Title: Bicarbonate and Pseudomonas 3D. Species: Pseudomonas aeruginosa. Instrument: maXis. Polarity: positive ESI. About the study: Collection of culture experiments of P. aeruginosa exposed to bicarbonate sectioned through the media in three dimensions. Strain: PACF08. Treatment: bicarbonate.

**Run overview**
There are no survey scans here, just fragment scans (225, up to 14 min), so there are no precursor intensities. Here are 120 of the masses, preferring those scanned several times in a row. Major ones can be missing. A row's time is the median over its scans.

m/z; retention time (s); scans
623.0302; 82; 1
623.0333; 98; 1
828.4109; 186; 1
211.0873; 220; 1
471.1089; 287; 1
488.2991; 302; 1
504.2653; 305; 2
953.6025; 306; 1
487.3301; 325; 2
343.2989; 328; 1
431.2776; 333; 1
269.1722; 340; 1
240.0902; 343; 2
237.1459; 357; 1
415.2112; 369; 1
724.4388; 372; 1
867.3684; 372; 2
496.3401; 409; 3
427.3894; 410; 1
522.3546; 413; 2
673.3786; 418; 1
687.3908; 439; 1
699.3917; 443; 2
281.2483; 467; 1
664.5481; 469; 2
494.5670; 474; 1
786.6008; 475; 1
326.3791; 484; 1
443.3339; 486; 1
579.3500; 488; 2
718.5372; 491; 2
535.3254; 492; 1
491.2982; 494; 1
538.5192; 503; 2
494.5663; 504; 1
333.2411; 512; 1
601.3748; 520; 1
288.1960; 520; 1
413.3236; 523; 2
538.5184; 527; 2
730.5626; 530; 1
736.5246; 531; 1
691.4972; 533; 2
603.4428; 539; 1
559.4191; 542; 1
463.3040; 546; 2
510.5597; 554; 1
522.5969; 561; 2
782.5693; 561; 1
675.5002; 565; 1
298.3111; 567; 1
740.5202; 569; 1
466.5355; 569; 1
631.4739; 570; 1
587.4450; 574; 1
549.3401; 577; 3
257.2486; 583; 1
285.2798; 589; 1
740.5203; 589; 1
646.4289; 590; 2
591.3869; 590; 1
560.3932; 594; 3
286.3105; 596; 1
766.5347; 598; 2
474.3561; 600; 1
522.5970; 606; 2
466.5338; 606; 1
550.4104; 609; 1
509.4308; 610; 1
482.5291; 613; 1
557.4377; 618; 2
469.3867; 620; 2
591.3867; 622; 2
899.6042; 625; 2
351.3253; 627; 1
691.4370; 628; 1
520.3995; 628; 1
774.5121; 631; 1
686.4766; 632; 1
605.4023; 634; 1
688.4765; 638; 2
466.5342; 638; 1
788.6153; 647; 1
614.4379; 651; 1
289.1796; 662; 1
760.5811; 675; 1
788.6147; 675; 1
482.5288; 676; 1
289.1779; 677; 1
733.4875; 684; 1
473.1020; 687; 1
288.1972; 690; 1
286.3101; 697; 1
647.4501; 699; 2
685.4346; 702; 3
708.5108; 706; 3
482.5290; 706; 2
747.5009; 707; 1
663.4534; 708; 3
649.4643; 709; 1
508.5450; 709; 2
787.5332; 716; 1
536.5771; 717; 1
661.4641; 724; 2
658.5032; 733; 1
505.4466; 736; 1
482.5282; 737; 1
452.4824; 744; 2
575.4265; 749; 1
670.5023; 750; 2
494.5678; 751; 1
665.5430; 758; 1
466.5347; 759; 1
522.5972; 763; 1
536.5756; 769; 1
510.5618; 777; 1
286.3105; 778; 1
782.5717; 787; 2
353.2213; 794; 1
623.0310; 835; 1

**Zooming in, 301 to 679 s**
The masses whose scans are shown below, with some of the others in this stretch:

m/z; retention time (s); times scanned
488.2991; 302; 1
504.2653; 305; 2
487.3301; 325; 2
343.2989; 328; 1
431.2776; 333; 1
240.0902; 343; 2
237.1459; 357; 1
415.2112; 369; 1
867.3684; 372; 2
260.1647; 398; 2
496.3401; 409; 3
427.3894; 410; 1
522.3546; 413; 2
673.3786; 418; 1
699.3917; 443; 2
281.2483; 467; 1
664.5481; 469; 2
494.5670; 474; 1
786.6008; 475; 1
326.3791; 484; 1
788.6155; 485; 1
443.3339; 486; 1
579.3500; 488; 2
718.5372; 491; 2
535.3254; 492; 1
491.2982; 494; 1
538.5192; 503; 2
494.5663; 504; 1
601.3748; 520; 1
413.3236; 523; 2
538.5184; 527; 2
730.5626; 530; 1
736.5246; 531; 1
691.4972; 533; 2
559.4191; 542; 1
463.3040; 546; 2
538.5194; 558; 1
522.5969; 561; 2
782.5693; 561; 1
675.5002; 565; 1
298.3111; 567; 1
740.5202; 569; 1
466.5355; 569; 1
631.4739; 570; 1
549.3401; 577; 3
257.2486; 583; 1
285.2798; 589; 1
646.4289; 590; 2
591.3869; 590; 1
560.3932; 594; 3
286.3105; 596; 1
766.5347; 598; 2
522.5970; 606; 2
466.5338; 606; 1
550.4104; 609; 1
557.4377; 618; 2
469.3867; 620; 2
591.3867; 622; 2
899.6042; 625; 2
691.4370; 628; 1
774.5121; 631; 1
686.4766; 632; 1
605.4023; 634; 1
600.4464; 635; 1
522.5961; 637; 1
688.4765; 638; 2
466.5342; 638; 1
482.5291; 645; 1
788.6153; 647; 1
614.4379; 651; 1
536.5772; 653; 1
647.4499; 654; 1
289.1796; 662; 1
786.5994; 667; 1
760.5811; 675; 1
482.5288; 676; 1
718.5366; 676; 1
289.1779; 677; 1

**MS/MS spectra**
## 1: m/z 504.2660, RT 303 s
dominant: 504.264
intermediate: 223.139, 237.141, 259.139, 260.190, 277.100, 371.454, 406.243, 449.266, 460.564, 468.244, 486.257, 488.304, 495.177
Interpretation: Neutral losses: H2O to 486.257, 2 H2O to 468.244. No formula scored well. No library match.

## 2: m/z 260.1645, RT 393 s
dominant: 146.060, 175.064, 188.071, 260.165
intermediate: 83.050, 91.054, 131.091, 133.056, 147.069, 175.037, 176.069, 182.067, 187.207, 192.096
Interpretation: The ion is C16H22NO2+.

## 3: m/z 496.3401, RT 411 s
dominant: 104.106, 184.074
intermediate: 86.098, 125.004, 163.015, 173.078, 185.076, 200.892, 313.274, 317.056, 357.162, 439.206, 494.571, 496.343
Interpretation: Level 3: LPC 16:0 | C24H50NO7P | [M+H]+.
Peaks: m/z 496.343 precursor | m/z 313.274 C19H37O3+ | m/z 163.015 C5H8O4P+ | m/z 104.106 C5H14NO+

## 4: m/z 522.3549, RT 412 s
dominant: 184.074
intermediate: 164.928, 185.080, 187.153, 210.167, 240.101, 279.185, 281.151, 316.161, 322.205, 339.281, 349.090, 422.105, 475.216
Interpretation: Ion formula probably C26H53NO7P+. Likely class: Glycerophospholipids.
Peaks: m/z 184.074 C5H15NO4P+

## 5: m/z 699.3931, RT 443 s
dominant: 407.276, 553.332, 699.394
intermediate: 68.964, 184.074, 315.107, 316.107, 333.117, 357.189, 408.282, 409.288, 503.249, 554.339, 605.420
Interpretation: C34H60NaO13+; most likely C34H60O13 as [M+Na]+. No structure assigned. Likely class: Fatty Acyls.
Candidates for C34H60O13 [M+Na]+, with the chance of each: CCCCCCCC=CC(CC(=O)O)OC(=O)CC(CCCCCCC)OC1OC(C)C(O)C(O)C1OC1OC(C)C(O)C(O)C1O (in silico), p=12% | something else, p=88%
Peaks: m/z 699.394 precursor | m/z 553.332 C28H50NaO9+ | m/z 315.107 C14H19O8+

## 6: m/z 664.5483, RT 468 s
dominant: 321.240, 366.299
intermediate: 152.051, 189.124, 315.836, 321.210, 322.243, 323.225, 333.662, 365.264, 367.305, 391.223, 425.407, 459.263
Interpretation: Ion formula probably C40H74NO6+. This scan alone may not settle the call.
Peaks: m/z 366.299 C22H40NO3+ | m/z 323.225 C22H29NO+• | m/z 321.240 C20H33O3+ | m/z 321.210 C22H27NO+•

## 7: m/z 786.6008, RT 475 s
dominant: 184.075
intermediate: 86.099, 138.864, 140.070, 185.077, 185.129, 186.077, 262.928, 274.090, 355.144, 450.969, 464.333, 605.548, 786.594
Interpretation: The ion is C44H85NO8P+. Likely class: Glycerophospholipids.
Peaks: m/z 786.594 precursor | m/z 605.548 C39H73O4+ | m/z 355.144 C21H24O3P+ | m/z 184.075 C12H10NO+ | m/z 140.070 C7H10NO2+

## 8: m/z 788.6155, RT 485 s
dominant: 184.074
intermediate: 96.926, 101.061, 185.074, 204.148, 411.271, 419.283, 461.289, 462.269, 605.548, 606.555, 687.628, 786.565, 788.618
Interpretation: [M+H]+ of PC 36:1, C44H86NO8P (rule-based lipid annotation).
Peaks: m/z 788.618 precursor | m/z 605.548 C39H73O4+ | m/z 101.061 C5H9O2+

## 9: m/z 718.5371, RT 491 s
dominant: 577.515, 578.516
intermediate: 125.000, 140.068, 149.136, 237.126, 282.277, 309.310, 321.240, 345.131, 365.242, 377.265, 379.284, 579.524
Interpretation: [M+H]+ of PE 34:1, C39H76NO8P (rule-based lipid annotation).
Peaks: m/z 577.515 C37H69O4+ | m/z 379.284 C23H39O4+ | m/z 377.265 C23H37O4+ | m/z 365.242 C18H38O5P+ | m/z 321.240 C20H33O3+ | m/z 282.277 C18H36NO+

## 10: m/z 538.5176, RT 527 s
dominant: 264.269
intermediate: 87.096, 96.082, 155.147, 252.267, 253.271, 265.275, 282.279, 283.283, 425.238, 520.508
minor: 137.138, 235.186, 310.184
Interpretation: [M+H]+ of Cer 18:1;O2/16:0, C34H67NO3 (rule-based lipid annotation).
Peaks: m/z 520.508 C34H66NO2+ (loss of H2O) | m/z 282.279 C18H36NO+ | m/z 264.269 C18H34N+ | m/z 252.267 C17H34N+

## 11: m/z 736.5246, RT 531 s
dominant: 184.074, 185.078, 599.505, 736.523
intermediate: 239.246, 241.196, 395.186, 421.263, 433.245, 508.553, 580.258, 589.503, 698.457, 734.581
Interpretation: Lipid: PC O-34:6 (C42H74NO7P, [M+H]+).
Peaks: m/z 736.523 precursor | m/z 599.505 C39H67O4+ | m/z 241.196 C18H25+ | m/z 184.074 C5H15NO4P+

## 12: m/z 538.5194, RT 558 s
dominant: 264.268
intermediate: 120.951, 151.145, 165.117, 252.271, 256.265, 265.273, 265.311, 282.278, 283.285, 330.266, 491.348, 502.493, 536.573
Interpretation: Level 3: Cer 18:1;O2/16:0 | C34H67NO3 | [M+H]+.
Peaks: m/z 502.493 C34H64NO+ (loss of 2 H2O) | m/z 282.278 C18H36NO+ | m/z 264.268 C18H34N+ | m/z 256.265 C16H34NO+

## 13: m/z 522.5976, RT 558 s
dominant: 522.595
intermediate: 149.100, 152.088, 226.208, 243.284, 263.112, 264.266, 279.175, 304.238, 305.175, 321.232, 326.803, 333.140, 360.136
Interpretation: Ion formula probably C36H76N+. Some main peaks are unassigned, so the spectrum may be mixed.

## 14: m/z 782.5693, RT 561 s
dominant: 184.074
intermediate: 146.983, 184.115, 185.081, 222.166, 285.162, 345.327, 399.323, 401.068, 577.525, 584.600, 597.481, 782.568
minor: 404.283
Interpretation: C44H81NO8P+; most likely C44H80NO8P as [M+H]+. No structure assigned.
Peaks: m/z 782.568 precursor | m/z 597.481 C32H70O7P+ | m/z 399.323 C27H43O2+ | m/z 185.081 C9H13O4+ | m/z 184.074 C5H15NO4P+ | m/z 146.983 C4H4O4P+

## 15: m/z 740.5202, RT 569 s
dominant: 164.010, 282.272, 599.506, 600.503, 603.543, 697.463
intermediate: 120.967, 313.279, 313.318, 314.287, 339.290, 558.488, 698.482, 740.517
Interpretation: [M+H]+ of PE 36:4, C41H74NO8P (rule-based lipid annotation).
Peaks: m/z 740.517 precursor | m/z 698.482 C39H71O8P+• | m/z 697.463 C38H68NO8P+• | m/z 599.506 C39H67O4+ | m/z 558.488 C36H64NO3+ | m/z 339.290 C21H39O3+ | m/z 164.010 C4H7NO4P+ | m/z 120.967 C2H2O4P+

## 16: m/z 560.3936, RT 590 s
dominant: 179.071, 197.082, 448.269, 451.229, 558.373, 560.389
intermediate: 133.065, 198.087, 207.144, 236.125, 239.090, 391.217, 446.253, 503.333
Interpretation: No formula scored well. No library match.

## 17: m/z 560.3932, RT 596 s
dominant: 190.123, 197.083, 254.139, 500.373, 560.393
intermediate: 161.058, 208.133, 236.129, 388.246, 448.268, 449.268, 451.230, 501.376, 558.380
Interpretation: Neutral losses: C2H4O2 to 500.373. Ranked ion formulas (unconfirmed): C33H54NO6+ 0.41. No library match.

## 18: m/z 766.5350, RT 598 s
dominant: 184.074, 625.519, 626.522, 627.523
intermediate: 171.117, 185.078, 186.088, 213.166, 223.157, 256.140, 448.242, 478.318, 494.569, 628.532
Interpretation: Ion formula probably C43H77NO8P+.
Peaks: m/z 628.532 C40H70NO4+ | m/z 625.519 C41H69O4+ | m/z 494.569 C34H72N+ | m/z 448.242 C21H39NO7P+ | m/z 223.157 C13H21NO2+• | m/z 186.088 C5H17NO4P+ | m/z 171.117 C13H15+

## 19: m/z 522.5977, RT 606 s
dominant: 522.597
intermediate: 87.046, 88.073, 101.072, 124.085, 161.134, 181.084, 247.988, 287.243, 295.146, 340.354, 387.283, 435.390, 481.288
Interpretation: Ion formula probably C36H76N+.

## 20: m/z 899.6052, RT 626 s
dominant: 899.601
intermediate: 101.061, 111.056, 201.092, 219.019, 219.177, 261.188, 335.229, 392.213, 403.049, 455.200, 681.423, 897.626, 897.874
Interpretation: Low-mass fragments fit 111.056 C5H7N2O+. No formula scored well. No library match.

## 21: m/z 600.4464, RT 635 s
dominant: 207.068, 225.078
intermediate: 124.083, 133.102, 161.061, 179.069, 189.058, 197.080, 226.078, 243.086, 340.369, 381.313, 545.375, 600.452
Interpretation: Low-mass fragments fit 133.102 C10H13+. No formula scored well. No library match.

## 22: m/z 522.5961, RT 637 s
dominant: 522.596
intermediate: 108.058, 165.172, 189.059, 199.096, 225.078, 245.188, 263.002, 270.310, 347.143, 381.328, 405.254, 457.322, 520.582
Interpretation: Ion formula probably C36H76N+.

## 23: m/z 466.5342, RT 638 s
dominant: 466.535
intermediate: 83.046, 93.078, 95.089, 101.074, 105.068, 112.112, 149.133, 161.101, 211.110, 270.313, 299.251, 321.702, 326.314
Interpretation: Ion formula probably C32H68N+. Some main peaks are unassigned, so the spectrum may be mixed.

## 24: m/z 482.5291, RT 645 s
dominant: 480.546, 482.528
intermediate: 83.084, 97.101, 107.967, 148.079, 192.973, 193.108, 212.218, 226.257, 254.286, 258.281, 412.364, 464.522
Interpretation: Low-mass fragments fit 97.101 C7H13+, 83.084 C6H11+. No formula scored well. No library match.

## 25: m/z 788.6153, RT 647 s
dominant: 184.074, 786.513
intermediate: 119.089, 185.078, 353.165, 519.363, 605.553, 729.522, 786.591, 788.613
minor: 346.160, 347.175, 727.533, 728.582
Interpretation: phosphatidylcholine; PC 36:1; C44H86NO8P; [M+H]+.
Peaks: m/z 788.613 precursor | m/z 347.175 C20H28O3P+ | m/z 184.074 C5H15NO4P+

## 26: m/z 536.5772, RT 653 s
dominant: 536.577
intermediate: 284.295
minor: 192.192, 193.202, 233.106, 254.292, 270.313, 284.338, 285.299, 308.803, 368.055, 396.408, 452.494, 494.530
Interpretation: Ion formula probably C36H74NO+.

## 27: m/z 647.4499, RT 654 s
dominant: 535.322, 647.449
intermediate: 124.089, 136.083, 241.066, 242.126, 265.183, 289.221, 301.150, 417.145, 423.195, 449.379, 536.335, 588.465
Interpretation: No formula scored well. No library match.

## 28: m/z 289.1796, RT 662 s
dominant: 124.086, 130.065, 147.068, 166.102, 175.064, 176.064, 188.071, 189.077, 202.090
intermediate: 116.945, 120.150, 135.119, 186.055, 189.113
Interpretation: No formula scored well. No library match.

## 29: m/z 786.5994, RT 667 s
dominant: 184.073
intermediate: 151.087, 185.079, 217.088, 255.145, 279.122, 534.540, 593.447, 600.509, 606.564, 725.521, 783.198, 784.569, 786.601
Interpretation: Level 3: PC 36:2 | C44H84NO8P | [M+H]+.
Peaks: m/z 786.601 precursor | m/z 606.564 C42H72NO+ | m/z 600.509 C35H71NO4P+ | m/z 279.122 C15H19O5+ | m/z 184.073 C5H15NO4P+

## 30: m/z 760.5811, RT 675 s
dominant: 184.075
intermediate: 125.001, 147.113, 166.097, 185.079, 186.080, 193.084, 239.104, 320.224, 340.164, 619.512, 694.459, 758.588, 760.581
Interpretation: Level 3: PC 34:1 | C42H82NO8P | [M+H]+.
Peaks: m/z 760.581 precursor | m/z 239.104 C9H20O5P+ | m/z 125.001 C2H6O4P+

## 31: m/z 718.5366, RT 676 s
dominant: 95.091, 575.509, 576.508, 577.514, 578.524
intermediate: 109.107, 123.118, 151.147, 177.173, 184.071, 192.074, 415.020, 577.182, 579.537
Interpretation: The ion is C39H77NO8P+.

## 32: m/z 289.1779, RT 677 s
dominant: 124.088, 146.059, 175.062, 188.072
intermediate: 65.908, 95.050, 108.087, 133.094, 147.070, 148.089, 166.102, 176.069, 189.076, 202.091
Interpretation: Low-mass fragments fit 95.050 C6H7O+. No formula scored well. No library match.

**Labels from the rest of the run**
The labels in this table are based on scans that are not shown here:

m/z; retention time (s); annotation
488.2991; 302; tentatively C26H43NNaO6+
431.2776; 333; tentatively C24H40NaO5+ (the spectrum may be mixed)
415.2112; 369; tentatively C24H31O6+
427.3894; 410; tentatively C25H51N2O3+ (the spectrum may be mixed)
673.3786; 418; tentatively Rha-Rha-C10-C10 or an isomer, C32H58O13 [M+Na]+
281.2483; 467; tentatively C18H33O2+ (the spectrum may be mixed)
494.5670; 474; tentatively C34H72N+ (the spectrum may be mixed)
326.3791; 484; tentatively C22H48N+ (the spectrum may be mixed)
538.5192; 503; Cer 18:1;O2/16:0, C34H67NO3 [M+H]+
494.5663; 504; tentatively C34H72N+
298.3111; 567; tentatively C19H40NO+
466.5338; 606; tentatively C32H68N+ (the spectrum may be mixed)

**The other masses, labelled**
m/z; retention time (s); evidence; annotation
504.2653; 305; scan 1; no label
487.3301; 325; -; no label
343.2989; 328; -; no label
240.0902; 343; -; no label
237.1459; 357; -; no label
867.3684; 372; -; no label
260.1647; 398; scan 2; probably C16H22NO2+
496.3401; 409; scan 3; LPC 16:0, C24H50NO7P [M+H]+
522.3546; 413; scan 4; tentatively C26H53NO7P+
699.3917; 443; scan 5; probably C34H60O13 [M+Na]+
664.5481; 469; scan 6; tentatively C40H74NO6+
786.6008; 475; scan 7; C44H85NO8P+
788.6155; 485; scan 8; PC 36:1, C44H86NO8P [M+H]+
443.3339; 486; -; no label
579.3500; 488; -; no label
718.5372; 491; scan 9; PE 34:1, C39H76NO8P [M+H]+
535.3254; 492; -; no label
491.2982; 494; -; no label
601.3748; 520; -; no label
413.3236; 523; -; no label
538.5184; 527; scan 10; Cer 18:1;O2/16:0, C34H67NO3 [M+H]+
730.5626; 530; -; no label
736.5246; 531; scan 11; PC O-34:6, C42H74NO7P [M+H]+
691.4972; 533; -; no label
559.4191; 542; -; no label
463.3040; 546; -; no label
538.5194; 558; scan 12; Cer 18:1;O2/16:0, C34H67NO3 [M+H]+
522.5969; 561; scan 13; tentatively C36H76N+ (the spectrum may be mixed)
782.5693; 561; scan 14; probably C44H80NO8P [M+H]+
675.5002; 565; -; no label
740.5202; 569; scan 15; PE 36:4, C41H74NO8P [M+H]+
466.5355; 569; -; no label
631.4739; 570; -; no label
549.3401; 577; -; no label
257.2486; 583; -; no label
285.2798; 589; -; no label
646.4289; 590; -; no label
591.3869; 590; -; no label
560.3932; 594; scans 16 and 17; no label
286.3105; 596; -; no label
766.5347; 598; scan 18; tentatively C43H77NO8P+
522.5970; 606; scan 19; tentatively C36H76N+
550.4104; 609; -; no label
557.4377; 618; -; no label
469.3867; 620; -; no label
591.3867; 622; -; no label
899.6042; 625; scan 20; no label
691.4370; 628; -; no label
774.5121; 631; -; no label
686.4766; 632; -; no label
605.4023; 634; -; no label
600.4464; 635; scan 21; no label
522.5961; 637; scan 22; tentatively C36H76N+
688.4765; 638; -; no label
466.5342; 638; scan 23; tentatively C32H68N+ (the spectrum may be mixed)
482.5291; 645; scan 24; no label
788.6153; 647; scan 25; PC 36:1, C44H86NO8P [M+H]+
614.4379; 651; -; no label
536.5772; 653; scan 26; tentatively C36H74NO+
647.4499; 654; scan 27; no label
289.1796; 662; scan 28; no label
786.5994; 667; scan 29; PC 36:2, C44H84NO8P [M+H]+
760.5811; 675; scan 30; PC 34:1, C42H82NO8P [M+H]+
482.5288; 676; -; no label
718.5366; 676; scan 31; probably C39H77NO8P+
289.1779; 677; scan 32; no label